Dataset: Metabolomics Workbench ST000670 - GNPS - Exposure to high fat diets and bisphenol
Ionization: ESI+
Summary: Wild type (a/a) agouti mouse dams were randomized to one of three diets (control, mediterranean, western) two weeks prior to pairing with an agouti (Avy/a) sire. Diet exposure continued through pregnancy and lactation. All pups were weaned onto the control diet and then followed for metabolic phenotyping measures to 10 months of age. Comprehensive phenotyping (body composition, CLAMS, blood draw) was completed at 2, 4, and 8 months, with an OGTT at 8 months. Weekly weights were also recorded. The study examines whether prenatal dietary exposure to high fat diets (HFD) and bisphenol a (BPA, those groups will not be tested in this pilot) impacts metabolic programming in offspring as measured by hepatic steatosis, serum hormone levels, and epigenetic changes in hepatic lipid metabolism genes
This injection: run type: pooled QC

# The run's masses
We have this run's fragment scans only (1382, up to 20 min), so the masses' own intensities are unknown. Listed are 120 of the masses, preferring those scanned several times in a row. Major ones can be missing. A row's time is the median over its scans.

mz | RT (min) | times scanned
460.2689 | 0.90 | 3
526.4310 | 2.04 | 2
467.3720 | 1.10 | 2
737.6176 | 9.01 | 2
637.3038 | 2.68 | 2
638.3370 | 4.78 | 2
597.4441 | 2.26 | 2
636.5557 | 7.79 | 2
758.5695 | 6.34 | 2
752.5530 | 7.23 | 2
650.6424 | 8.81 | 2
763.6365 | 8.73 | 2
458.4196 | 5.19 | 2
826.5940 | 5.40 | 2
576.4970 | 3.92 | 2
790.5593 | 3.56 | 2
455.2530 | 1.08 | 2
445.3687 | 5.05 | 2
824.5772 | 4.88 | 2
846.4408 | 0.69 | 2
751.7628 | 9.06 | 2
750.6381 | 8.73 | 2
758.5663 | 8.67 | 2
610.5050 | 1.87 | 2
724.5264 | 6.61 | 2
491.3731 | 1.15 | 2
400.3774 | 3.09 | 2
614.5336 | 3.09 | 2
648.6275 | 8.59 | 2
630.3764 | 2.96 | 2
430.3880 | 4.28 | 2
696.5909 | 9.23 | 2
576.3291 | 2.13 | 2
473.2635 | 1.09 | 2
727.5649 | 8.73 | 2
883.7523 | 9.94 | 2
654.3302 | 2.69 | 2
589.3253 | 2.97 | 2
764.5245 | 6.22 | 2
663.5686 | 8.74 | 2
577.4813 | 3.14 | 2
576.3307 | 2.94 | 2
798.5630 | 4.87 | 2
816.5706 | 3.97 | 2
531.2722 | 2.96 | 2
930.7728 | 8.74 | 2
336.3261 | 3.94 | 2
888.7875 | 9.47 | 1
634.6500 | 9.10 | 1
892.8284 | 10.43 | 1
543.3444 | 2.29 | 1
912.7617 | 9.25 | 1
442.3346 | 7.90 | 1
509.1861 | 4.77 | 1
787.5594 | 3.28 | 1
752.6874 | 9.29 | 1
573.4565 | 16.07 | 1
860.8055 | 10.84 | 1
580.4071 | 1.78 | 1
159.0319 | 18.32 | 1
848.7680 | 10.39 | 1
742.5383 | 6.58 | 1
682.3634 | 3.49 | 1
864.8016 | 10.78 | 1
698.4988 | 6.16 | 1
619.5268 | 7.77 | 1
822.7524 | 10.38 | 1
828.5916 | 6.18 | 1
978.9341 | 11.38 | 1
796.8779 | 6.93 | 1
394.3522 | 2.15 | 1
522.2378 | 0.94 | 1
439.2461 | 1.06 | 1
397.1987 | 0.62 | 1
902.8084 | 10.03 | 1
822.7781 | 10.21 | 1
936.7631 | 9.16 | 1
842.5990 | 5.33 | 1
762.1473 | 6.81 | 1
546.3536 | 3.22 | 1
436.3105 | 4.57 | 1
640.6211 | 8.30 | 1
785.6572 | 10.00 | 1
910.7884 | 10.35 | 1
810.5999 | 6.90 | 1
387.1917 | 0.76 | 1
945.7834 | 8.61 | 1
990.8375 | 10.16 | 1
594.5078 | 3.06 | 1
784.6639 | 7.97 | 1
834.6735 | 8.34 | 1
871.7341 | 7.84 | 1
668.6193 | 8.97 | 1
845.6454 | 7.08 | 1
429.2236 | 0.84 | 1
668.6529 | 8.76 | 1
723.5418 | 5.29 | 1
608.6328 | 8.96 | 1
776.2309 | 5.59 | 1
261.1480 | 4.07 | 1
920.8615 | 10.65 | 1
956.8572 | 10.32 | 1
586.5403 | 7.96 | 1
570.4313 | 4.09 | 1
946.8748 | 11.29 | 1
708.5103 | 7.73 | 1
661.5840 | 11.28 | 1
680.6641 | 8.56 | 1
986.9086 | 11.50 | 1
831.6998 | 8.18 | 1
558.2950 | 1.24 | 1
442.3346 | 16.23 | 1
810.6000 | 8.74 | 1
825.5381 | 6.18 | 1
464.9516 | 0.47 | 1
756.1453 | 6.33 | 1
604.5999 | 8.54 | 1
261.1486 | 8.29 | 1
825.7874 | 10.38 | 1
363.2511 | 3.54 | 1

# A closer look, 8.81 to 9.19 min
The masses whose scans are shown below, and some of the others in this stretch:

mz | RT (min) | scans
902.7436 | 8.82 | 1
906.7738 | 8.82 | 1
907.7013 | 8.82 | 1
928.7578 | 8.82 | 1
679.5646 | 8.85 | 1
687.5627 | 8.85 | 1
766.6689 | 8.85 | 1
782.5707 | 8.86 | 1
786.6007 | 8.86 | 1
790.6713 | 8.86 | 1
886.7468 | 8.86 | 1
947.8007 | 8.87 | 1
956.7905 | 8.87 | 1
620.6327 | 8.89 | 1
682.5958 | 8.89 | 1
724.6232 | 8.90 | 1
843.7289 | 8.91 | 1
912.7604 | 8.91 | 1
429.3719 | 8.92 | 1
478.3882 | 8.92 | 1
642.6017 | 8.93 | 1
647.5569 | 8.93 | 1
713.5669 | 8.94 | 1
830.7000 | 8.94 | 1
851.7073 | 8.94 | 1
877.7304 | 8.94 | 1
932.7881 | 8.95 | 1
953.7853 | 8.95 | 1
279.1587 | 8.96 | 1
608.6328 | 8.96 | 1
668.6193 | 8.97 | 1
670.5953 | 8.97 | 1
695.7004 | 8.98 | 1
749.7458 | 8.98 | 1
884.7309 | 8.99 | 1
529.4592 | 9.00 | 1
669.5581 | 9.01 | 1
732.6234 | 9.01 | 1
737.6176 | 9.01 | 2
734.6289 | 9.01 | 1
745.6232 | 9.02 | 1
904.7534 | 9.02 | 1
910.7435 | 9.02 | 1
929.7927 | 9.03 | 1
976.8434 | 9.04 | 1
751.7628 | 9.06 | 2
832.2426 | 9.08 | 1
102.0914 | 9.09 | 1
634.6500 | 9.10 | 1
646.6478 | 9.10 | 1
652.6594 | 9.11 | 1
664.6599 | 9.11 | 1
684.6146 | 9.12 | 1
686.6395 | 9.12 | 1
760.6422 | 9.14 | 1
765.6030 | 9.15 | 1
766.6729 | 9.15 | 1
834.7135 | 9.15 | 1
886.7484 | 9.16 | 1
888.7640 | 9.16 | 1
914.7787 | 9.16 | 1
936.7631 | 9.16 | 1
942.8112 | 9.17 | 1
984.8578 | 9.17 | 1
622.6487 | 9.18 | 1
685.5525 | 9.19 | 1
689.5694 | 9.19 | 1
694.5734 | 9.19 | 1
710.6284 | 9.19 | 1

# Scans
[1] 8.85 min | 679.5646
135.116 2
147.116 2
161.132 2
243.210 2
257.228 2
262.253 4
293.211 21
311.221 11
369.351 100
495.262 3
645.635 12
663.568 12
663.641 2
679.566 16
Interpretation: Composition C45H75O4+; not identified further. Estimated probability 0.98. Likely class: Steroids and steroid derivatives.
Assigned peaks:
  293.211: C18H29O3+
  311.221: C18H31O4+
  369.351: C27H45+
  679.566: precursor

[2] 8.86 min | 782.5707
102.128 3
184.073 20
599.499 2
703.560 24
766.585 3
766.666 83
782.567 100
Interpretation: Best ion formula, uncertain: C44H81NO8P+.

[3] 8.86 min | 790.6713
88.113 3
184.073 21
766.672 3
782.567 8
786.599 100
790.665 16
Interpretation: Best ion formula, uncertain: C45H93NO7P+. This scan alone may not settle the call. Much of the strong signal is not assigned to this ion.

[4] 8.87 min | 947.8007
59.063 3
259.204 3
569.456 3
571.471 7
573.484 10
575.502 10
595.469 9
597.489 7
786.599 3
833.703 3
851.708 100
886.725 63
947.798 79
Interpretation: Best ion formula, uncertain: C60H108NaO6+.
Assigned peaks:
  573.484: C35H66NaO4+
  597.489: C39H65O4+
  947.798: precursor

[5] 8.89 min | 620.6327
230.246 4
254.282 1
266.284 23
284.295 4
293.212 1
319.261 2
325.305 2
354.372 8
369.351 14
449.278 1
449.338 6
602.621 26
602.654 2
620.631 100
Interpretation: Likely formula C41H83NO3 ([M+H-H2O]+, ion C41H82NO2+). Estimated probability 0.81.
Assigned peaks:
  266.284: C18H36N+
  284.295: C18H38NO+
  354.372: C23H48NO+
  602.621: C41H80NO+
  620.631: precursor

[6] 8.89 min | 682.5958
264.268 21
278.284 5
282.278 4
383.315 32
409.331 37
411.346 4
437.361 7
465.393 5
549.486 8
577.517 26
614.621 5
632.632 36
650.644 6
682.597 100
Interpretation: Composition C41H80NO6+; not identified further. Estimated probability 0.92. Likely class: Glycerolipids. This scan alone may not settle the call.
Assigned peaks:
  264.268: C18H34N+
  278.284: C19H36N+
  282.278: C18H36NO+
  383.315: C23H43O4+
  409.331: C25H45O4+
  411.346: C25H47O4+
  437.361: C27H49O4+
  465.393: C29H53O4+
  549.486: C35H65O4+
  577.517: C37H69O4+
  682.597: precursor

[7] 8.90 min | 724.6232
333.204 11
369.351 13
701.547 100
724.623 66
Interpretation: Likely formula C47H78O4 ([M+NH4]+, ion C47H82NO4+). Much of the strong signal is not assigned to this ion.

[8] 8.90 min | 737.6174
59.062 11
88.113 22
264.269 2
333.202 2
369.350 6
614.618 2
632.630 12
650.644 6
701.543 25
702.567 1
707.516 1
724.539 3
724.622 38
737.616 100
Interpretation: Composition C47H81N2O4+; not identified further. Another ion of the same compound would help confirm this.

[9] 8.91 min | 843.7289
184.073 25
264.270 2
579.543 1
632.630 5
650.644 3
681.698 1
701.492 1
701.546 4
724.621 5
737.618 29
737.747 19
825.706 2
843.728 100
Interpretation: SM 44:1;O2, C49H99N2O6P, [M+H]+; sphingomyelin by its class-specific fragments.
Assigned peaks:
  184.073: C5H15NO4P+
  264.270: C18H34N+
  632.630: C42H82NO2+
  650.644: C42H84NO3+
  737.747: C47H97N2O3+
  843.728: precursor

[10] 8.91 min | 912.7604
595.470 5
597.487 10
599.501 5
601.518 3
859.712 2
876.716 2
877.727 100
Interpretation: Best ion formula, uncertain: C57H102NO7+.
Assigned peaks:
  595.470: C39H63O4+
  597.487: C39H65O4+
  599.501: C39H67O4+
  877.727: C57H97O6+

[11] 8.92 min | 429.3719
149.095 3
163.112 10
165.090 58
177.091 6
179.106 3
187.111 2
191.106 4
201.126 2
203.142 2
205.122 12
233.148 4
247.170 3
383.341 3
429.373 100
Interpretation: Composition C29H49O2+; not identified further. Possibly formed in the source.

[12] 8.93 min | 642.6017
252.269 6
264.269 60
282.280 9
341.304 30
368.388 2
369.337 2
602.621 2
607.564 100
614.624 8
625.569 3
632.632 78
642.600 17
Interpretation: Composition C39H80NO5+; not identified further. Estimated probability 1.00.
Assigned peaks:
  252.269: C17H34N+
  264.269: C18H34N+
  282.280: C18H36NO+
  341.304: C21H41O3+
  607.564: C39H75O4+
  642.600: precursor

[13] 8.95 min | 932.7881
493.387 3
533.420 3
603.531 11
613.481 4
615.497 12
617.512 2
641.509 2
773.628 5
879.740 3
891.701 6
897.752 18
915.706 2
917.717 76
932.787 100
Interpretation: Composition C57H106NO8+; not identified further. This scan alone may not settle the call.

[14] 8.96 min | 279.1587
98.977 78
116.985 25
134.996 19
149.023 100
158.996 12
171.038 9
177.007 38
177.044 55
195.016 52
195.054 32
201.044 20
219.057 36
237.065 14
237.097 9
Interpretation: Likely formula C16H22O4 ([M+H]+, ion C16H23O4+). Much of the strong signal is not assigned to this ion.

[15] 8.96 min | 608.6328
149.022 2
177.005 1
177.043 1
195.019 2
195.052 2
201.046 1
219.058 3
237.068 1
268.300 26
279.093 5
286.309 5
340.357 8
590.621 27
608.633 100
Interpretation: Likely formula C40H81NO2 ([M+H]+, ion C40H82NO2+). Estimated probability 0.98.
Assigned peaks:
  268.300: C18H38N+
  286.309: C18H40NO+
  340.357: C22H46NO+
  590.621: C40H80NO+
  608.633: precursor

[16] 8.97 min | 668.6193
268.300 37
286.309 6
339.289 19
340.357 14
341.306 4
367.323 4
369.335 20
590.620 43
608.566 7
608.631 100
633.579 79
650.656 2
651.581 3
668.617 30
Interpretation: Composition C41H82NO5+; not identified further. Estimated probability 0.99.
Assigned peaks:
  268.300: C18H38N+
  286.309: C18H40NO+
  339.289: C21H39O3+
  340.357: C22H46NO+
  369.335: C23H45O3+
  590.620: C40H80NO+
  633.579: C41H77O4+
  668.617: precursor

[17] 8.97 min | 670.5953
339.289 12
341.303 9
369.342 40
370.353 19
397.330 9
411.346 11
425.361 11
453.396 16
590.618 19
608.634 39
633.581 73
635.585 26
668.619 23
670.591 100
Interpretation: The ion is best explained as C40H80NO6+.
Assigned peaks:
  339.289: C21H39O3+
  341.303: C21H41O3+
  397.330: C24H45O4+
  411.346: C25H47O4+
  425.361: C26H49O4+
  453.396: C28H53O4+
  670.591: precursor

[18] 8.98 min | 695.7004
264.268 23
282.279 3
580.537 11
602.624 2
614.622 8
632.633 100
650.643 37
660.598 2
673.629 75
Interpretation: Best ion formula, uncertain: C44H91N2O3+. Estimated probability 0.69.
Assigned peaks:
  264.268: C18H34N+
  614.622: C42H80NO+
  632.633: C42H82NO2+
  650.643: C42H84NO3+

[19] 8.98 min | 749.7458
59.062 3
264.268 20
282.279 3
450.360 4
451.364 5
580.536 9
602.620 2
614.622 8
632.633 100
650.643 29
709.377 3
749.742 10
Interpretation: Probably Cer 48:2;O2, C48H93NO3, as [M+NH4]+. Estimated probability 0.90.
Assigned peaks:
  264.268: C18H34N+
  632.633: C42H82NO2+
  650.643: C42H84NO3+
  749.742: precursor

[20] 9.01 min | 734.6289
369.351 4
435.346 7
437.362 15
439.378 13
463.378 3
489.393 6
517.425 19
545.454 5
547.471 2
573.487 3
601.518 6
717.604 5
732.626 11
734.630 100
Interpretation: triacylglycerol; TG 42:3; C45H80O6; [M+NH4]+.
Assigned peaks:
  369.351: C27H45+
  435.346: C27H47O4+
  437.362: C27H49O4+
  439.378: C27H51O4+
  463.378: C29H51O4+
  489.393: C31H53O4+
  517.425: C33H57O4+
  545.454: C35H61O4+
  547.471: C35H63O4+
  573.487: C37H65O4+
  601.518: C39H69O4+
  717.604: C45H81O6+

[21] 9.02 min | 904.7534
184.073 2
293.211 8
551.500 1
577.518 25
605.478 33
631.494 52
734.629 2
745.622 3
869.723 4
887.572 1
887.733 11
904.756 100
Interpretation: Level 3: C55H98O8 | [M+NH4]+ | TG 52:4;O2 or isomer. Sum composition; the individual chains are not resolved.
Assigned peaks:
  293.211: C18H29O3+
  577.518: C37H69O4+
  605.478: C37H65O6+
  631.494: C39H67O6+
  887.733: C55H99O8+
  904.756: precursor

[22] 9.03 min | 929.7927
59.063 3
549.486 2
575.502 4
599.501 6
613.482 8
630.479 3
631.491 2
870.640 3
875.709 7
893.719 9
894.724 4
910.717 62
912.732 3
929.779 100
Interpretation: Best ion formula, uncertain: C57H105N2O7+. Another ion of the same compound would help confirm this.

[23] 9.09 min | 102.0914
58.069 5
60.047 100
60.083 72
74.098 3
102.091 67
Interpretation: Best ion formula, uncertain: C5H12NO+.

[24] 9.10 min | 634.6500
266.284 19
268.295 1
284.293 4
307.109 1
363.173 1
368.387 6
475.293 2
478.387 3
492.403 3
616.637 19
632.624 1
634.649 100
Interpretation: Composition C42H84NO2+; not identified further. Estimated probability 1.00.
Assigned peaks:
  266.284: C18H36N+
  284.293: C18H38NO+
  368.387: C24H50NO+
  616.637: C42H82NO+
  634.649: precursor

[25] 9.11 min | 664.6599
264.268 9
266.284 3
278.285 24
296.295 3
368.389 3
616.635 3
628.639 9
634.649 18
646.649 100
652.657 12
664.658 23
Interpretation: Likely formula C43H85NO3 ([M+H]+, ion C43H86NO3+). Estimated probability 0.99. Likely class: Sphingolipids.
Assigned peaks:
  264.268: C18H34N+
  278.285: C19H36N+
  628.639: C43H82NO+
  634.649: C42H84NO2+
  646.649: C43H84NO2+
  664.658: precursor

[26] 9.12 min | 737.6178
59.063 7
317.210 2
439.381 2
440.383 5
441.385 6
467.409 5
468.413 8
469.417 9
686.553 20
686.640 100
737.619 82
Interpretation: Composition C47H81N2O4+; not identified further. Another ion of the same compound would help confirm this. Much of the strong signal is not assigned to this ion.

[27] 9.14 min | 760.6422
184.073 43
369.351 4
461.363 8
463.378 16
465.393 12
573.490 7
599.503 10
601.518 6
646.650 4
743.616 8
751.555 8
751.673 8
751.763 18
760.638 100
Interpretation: Level 3: TG 44:4 | C47H82O6 | [M+NH4]+.
Assigned peaks:
  369.351: C27H45+
  461.363: C29H49O4+
  463.378: C29H51O4+
  465.393: C29H53O4+
  573.490: C37H65O4+
  599.503: C39H67O4+
  601.518: C39H69O4+
  646.650: C43H84NO2+
  743.616: C47H83O6+
  760.638: precursor

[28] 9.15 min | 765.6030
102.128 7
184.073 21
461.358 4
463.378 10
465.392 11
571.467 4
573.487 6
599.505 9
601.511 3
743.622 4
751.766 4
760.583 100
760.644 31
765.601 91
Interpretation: Elutes with scan 27, and together they fit one molecule, C47H82O6, as [M+NH4]+ there and [M+Na]+ here. That would make the ion C47H82NaO6+.

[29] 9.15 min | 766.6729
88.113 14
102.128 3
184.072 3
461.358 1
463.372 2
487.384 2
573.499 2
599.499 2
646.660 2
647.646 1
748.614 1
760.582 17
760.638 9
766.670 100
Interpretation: Low-mass fragments fit 102.128 C6H16N+, 88.113 C5H14N+.

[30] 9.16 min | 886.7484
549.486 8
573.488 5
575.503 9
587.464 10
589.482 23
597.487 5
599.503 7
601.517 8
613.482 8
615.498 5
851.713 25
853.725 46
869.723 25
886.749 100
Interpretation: Composition C55H100NO7+; not identified further. Estimated probability 0.98.
Assigned peaks:
  549.486: C35H65O4+
  573.488: C37H65O4+
  575.503: C37H67O4+
  587.464: C37H63O5+
  589.482: C37H65O5+
  597.487: C39H65O4+
  599.503: C39H67O4+
  601.517: C39H69O4+
  613.482: C39H65O5+
  615.498: C39H67O5+
  851.713: C55H95O6+
  869.723: C55H97O7+
  886.749: precursor

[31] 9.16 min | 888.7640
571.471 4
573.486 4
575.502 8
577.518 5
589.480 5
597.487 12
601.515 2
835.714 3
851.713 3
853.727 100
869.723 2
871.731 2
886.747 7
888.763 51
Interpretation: Likely formula C55H98O7 ([M+NH4]+, ion C55H102NO7+). Estimated probability 0.98.
Assigned peaks:
  573.486: C37H65O4+
  575.502: C37H67O4+
  577.518: C37H69O4+
  589.480: C37H65O5+
  853.727: C55H97O6+
  888.763: precursor

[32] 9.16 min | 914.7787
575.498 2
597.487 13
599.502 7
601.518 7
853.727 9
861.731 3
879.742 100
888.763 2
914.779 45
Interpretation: Likely formula C57H100O7 ([M+NH4]+, ion C57H104NO7+). Estimated probability 0.97.
Assigned peaks:
  597.487: C39H65O4+
  599.502: C39H67O4+
  601.518: C39H69O4+
  853.727: C55H97O6+
  879.742: C57H99O6+
  914.779: precursor

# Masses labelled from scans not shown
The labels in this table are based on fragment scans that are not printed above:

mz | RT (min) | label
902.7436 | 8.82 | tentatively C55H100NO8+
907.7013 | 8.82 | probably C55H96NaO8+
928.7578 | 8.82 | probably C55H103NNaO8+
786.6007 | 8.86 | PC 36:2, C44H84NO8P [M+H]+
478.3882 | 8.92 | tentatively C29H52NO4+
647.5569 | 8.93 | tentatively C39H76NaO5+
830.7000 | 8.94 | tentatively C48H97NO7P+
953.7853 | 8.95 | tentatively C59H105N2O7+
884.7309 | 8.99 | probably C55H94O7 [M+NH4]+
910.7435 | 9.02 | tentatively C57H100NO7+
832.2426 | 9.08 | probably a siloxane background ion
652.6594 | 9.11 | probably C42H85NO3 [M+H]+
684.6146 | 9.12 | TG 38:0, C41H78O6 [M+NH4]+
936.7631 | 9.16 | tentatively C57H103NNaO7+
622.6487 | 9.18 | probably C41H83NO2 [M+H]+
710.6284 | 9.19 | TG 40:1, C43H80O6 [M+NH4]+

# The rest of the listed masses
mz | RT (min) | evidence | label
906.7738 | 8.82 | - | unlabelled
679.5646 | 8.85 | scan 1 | C45H75O4+
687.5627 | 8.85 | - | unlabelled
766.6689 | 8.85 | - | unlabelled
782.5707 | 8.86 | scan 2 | tentatively C44H81NO8P+
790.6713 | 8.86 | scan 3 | tentatively C45H93NO7P+ (the spectrum may be mixed)
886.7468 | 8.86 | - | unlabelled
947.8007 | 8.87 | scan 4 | tentatively C60H108NaO6+
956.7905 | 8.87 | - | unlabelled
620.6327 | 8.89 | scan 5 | probably C41H83NO3 [M+H-H2O]+
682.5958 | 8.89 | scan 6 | probably C41H80NO6+
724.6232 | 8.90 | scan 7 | probably C47H78O4 [M+NH4]+ (the spectrum may be mixed)
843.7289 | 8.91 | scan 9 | SM 44:1;O2, C49H99N2O6P [M+H]+
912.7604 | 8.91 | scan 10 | tentatively C57H102NO7+
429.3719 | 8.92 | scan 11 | probably C29H49O2+
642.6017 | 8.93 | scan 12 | C39H80NO5+
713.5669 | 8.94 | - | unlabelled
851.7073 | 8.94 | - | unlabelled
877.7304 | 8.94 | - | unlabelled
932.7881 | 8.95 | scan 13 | probably C57H106NO8+
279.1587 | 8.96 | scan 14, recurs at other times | probably C16H22O4 [M+H]+ (the spectrum may be mixed) (perhaps background, or a peak's tail)
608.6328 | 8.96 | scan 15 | probably C40H81NO2 [M+H]+
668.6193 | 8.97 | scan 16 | C41H82NO5+
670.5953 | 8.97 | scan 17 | C40H80NO6+
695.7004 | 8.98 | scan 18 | tentatively C44H91N2O3+
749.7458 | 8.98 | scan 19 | likely Cer 48:2;O2, C48H93NO3 [M+NH4]+
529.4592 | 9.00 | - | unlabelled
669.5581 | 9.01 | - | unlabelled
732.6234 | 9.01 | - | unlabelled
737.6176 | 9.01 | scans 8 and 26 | probably C47H81N2O4+
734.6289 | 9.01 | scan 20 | TG 42:3, C45H80O6 [M+NH4]+
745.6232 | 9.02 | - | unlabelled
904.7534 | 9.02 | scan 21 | tentatively TG 52:4;O2 or an isomer, C55H98O8 [M+NH4]+
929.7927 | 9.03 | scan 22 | tentatively C57H105N2O7+
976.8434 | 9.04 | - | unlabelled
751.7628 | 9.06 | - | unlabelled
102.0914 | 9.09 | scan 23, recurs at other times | tentatively C5H12NO+ (perhaps background, or a peak's tail)
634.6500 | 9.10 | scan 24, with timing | probably [M+H-H2O]+ of the molecule that gives 652.6594 (C42H85NO3)
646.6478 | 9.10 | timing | probably [M+H-H2O]+ of the molecule that gives 664.6599 (C43H85NO3)
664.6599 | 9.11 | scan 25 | probably C43H85NO3 [M+H]+
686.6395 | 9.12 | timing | probably [M+Na]+ of the molecule that gives 664.6599 (C43H85NO3)
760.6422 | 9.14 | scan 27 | TG 44:4, C47H82O6 [M+NH4]+
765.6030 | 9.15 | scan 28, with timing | probably [M+Na]+ of the molecule that gives 760.6422 (TG 44:4)
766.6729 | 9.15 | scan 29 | unlabelled
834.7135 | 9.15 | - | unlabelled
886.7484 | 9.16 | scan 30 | C55H100NO7+
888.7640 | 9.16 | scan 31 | probably C55H98O7 [M+NH4]+
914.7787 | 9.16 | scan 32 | probably C57H100O7 [M+NH4]+
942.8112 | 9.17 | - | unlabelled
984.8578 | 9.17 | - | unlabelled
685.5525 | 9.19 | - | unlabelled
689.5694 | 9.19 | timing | probably [M+Na]+ of the molecule that gives 684.6146 (TG 38:0)
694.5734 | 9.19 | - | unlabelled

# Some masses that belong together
- At 9.11 min, 2 masses probably come from one molecule, C42H85NO3: 652.6594 [M+H]+ and 634.6500 [M+H-H2O]+.
- At 9.11 min, 3 masses probably come from one molecule, C43H85NO3: 664.6599 [M+H]+, 686.6395 [M+Na]+ and 646.6478 [M+H-H2O]+.
- At 9.12 min, 2 masses probably come from one molecule, TG 38:0 (C41H78O6): 684.6146 [M+NH4]+ and 689.5694 [M+Na]+.
- At 9.14 min, 2 masses probably come from one molecule, TG 44:4 (C47H82O6): 760.6422 [M+NH4]+ and 765.6030 [M+Na]+.